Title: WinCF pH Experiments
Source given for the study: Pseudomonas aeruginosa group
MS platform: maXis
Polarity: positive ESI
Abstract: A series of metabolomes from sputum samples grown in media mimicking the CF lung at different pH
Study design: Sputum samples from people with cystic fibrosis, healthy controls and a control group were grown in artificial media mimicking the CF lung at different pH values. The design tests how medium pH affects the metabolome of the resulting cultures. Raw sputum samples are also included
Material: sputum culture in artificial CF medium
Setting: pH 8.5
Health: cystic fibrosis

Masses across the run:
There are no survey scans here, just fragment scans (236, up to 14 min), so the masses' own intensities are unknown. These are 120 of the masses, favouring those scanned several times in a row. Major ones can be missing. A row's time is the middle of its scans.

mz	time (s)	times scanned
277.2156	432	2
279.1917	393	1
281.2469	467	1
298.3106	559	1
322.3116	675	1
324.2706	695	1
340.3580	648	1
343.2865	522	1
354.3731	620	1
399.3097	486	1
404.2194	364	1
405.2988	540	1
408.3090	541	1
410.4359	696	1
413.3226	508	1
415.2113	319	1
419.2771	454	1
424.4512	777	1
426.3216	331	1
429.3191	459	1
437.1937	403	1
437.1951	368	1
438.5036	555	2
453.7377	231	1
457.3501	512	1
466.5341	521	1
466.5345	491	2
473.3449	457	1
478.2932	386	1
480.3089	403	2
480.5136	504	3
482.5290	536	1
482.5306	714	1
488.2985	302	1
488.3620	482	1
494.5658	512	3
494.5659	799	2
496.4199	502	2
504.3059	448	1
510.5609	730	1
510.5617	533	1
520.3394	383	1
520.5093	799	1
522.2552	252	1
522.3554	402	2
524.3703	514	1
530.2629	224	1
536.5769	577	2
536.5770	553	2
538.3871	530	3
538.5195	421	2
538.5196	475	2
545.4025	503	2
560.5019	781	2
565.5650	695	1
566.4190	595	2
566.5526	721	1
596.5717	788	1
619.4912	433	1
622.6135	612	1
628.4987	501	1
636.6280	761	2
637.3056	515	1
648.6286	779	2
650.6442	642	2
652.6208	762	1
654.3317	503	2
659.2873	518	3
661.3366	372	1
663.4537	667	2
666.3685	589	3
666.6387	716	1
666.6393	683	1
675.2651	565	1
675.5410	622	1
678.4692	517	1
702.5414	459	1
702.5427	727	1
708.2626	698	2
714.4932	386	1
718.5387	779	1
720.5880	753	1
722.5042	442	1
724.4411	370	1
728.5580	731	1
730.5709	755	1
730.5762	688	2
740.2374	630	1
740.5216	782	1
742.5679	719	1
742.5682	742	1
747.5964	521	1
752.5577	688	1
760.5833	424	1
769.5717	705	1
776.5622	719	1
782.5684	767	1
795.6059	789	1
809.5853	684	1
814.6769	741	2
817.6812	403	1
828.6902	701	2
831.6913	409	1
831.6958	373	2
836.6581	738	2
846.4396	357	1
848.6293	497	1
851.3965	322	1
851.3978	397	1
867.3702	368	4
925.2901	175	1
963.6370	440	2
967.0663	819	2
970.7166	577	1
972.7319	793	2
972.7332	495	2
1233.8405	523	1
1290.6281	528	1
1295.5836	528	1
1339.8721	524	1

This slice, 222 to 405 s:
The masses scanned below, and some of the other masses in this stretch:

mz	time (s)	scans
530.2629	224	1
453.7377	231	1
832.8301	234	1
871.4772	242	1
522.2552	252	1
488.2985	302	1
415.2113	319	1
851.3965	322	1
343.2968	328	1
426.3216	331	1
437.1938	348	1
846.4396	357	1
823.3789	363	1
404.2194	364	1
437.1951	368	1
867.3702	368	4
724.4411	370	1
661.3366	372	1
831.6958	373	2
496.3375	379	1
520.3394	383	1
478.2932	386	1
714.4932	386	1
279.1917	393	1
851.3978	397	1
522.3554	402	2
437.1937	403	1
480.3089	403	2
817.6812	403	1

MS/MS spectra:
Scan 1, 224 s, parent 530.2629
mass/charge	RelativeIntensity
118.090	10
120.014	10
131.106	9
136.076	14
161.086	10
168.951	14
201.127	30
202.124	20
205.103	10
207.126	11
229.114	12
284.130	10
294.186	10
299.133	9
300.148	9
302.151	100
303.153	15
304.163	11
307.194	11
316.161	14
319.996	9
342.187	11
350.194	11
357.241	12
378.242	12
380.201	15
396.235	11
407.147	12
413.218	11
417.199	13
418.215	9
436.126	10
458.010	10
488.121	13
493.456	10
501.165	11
Small ions: 136.076 C8H10NO+.

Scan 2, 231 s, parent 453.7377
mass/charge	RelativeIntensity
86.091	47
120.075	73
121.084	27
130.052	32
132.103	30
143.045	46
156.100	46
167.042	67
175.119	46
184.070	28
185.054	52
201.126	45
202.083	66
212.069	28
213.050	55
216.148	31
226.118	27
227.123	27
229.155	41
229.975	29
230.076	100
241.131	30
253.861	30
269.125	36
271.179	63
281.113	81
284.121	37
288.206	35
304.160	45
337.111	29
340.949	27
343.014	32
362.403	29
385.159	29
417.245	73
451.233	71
Small ions: 143.045 C5H7N2O3+.

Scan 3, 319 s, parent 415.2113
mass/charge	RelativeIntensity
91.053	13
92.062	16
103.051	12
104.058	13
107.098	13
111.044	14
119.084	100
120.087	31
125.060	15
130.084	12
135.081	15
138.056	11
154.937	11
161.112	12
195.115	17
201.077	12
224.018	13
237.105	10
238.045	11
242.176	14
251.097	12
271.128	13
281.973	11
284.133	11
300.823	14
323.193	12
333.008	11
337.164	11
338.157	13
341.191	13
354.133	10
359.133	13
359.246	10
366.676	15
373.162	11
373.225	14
Best ion formula, uncertain: C24H31O6+. Much of the strong signal is not assigned to this ion.

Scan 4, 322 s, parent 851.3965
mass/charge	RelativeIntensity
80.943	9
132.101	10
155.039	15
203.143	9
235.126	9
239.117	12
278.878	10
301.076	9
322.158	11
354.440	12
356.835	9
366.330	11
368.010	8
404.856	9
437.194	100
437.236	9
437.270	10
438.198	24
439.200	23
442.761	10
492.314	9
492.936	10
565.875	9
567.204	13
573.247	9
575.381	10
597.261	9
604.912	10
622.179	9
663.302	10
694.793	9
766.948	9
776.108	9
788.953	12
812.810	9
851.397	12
Best ion formula, uncertain: C48H60NaO12+. A better scan would help confirm this.
Peaks:
- 203.143 C14H19O+
- 301.076 C9H17O11+
- 437.270 C28H37O4+
- 439.200 C31H28NaO+
- 567.204 C34H31O8+
- 597.261 C38H38NaO5+
- 851.397 C48H60NaO12+ (precursor)

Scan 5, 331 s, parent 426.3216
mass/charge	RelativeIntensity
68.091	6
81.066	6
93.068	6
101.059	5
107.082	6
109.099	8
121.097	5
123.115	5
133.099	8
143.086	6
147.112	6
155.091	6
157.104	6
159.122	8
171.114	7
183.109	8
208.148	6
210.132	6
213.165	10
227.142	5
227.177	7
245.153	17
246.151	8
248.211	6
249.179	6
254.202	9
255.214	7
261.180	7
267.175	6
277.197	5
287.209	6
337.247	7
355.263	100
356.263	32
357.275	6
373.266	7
[M+NH4]+ of C24H40O5; probably cholic acid, CC(CCC(=O)O)C1CCC2C3C(O)CC4CC(O)CCC4(C)C3CC(O)C12C or a near isomer. Class: Steroids and steroid derivatives.
Possible structures for C24H40O5 [M+NH4]+ (probability):
- cholic acid, CC(CCC(=O)O)C1CCC2C3C(O)CC4CC(O)CCC4(C)C3CC(O)C12C: 32%
- Muricholic acid, CC(CCC(=O)O)C1CCC2C3C(O)C(O)C4CC(O)CCC4(C)C3CCC12C: 15%
- 1,3,12-Trihydroxycholan-24-oic acid, CC(CCC(=O)O)C1CCC2C3CCC4CC(O)CC(O)C4(C)C3CC(O)C12C: 6%
- CC(CCC(=O)O)C1CCC2C3C(O)CC4CCC(O)CC4(C)C3CC(O)C12C: 4%
- none of these: 43%
Peaks:
- 101.059 C5H9O2+
- 143.086 C11H11+
- 210.132 C8H20NO5+
- 213.165 C16H21+
- 227.142 C16H19O+
- 355.263 C24H35O2+

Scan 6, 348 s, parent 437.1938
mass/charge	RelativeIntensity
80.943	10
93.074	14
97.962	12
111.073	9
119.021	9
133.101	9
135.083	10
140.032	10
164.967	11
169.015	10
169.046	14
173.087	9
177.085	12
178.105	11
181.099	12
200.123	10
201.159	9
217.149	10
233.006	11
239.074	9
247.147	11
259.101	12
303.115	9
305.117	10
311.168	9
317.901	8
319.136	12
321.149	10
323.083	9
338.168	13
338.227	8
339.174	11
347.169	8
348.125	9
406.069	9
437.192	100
Best ion formula, uncertain: C24H30NaO6+. A better scan would help confirm this.

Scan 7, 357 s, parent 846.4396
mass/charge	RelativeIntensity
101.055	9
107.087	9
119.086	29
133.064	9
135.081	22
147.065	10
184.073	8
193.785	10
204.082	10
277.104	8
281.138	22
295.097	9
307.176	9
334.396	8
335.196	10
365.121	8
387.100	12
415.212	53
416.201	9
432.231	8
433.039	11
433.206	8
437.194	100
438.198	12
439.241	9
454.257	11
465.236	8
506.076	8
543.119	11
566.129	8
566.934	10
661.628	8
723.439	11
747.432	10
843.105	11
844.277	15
Small ions: 135.081 C9H11O+, 119.086 C9H11+.

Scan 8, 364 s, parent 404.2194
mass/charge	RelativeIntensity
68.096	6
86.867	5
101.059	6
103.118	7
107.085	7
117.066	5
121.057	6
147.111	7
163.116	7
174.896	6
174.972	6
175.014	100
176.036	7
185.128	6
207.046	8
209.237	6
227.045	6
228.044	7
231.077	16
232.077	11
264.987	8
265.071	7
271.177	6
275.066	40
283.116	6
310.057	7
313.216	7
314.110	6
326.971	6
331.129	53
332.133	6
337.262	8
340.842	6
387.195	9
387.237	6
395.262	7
Ion C21H30N3O5+, likely [M+H]+ of C21H29N3O5; structure open. A better scan would help confirm this.
Peaks:
- 101.059 C5H9O2+
- 107.085 C8H11+
- 117.066 C4H9N2O2+
- 185.128 C9H17N2O2+
- 231.077 C12H11N2O3+ loss of C9H19NO2
- 275.066 C13H11N2O5+ loss of C8H19N
- 331.129 C17H19N2O5+ loss of C4H11N

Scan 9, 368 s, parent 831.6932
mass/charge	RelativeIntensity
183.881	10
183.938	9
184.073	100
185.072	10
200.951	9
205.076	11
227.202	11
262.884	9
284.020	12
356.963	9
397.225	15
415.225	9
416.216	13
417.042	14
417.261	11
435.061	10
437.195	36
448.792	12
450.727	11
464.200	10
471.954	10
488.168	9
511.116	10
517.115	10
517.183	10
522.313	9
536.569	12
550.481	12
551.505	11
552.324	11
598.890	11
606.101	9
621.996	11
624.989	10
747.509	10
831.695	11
Tentatively the lipid SM 42:1;O3 (C47H95N2O7P, [M+H]+).
Peaks:
- 227.202 C14H27O2+
- 416.216 C20H35NO6P+
- 550.481 C34H64NO4+
- 831.695 C47H96N2O7P+ (precursor)

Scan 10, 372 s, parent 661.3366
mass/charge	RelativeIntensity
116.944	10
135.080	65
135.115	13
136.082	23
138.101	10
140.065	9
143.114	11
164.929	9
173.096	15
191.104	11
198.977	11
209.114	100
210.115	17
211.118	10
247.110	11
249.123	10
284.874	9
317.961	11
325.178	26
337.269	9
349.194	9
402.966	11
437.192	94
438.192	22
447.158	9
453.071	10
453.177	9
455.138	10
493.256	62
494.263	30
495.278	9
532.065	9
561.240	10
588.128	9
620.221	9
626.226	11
Best ion formula, uncertain: C39H49O9+. A better scan would help confirm this.

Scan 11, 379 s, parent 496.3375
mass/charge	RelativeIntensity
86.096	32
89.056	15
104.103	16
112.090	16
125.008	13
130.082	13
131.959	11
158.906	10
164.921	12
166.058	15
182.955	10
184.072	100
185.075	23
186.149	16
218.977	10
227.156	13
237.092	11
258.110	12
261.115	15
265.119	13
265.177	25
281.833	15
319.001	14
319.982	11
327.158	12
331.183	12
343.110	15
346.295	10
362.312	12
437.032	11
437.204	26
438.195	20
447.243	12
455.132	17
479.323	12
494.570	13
Best ion formula, uncertain: C24H51NO7P+. A better scan would help confirm this.

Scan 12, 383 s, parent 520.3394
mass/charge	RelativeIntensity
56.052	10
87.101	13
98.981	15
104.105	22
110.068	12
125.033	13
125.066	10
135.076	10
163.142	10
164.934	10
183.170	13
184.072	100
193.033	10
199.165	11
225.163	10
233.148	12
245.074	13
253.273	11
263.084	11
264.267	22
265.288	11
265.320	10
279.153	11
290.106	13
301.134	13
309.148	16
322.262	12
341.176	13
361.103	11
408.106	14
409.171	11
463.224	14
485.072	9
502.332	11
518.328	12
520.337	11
Ion C26H51NO7P+, likely [M+H]+ of C26H50NO7P; structure open.

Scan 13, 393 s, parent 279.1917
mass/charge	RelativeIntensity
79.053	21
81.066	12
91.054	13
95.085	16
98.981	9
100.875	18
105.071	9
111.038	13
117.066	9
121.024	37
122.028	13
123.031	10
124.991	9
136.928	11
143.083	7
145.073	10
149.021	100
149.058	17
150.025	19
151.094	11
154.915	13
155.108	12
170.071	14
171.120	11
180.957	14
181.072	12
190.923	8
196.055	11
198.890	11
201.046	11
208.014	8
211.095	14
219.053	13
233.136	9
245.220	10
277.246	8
Small ions: 95.085 C7H11+.

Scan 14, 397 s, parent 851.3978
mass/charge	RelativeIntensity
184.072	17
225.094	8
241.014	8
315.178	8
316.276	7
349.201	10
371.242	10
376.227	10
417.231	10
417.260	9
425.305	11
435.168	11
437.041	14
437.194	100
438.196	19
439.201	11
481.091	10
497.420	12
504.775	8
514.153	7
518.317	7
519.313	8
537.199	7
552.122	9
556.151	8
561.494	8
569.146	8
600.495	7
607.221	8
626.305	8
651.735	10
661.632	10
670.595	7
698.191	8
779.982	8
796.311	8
Best ion formula, uncertain: C48H60NaO12+. A better scan would help confirm this.
Peaks:
- 349.201 C20H29O5+
- 371.242 C20H35O6+
- 417.231 C17H37O11+
- 425.305 C28H41O3+
- 537.199 C26H33O12+
- 569.146 C32H25O10+

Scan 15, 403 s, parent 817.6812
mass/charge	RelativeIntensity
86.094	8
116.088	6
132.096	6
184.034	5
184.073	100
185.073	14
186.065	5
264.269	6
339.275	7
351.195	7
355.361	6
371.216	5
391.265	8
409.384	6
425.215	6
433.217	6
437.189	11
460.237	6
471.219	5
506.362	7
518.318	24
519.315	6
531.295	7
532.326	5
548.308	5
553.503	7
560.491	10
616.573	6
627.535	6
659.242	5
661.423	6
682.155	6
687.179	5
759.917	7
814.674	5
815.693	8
Ion C46H94N2O7P+, likely [M+NH4]+ of C46H90NO7P; structure open.
Peaks:
- 264.269 C18H34N+
- 339.275 C16H40N2O3P+
- 391.265 C27H35O2+
- 409.384 C30H49+
- 506.362 C26H53NO6P+

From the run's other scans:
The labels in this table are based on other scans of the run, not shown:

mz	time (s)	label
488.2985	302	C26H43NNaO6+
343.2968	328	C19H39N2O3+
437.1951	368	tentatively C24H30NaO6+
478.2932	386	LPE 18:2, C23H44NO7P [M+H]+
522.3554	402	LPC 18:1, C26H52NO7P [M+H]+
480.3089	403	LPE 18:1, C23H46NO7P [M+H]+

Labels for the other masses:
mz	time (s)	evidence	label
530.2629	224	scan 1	unlabelled
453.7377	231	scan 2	unlabelled
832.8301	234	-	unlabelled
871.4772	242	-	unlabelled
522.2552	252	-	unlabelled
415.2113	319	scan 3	tentatively C24H31O6+ (the spectrum may be mixed)
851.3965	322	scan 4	tentatively C48H60NaO12+
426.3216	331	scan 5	likely cholic acid or an isomer, C24H40O5 [M+NH4]+
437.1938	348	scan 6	tentatively C24H30NaO6+
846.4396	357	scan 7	unlabelled
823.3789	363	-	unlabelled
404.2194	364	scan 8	probably C21H29N3O5 [M+H]+
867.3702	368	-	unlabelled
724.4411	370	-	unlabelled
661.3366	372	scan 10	tentatively C39H49O9+
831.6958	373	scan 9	tentatively SM 42:1;O3, C47H95N2O7P [M+H]+
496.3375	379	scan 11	tentatively C24H51NO7P+
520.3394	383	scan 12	probably C26H50NO7P [M+H]+
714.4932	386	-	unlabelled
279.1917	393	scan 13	unlabelled
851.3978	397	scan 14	tentatively C48H60NaO12+
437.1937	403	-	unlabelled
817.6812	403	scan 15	probably C46H90NO7P [M+NH4]+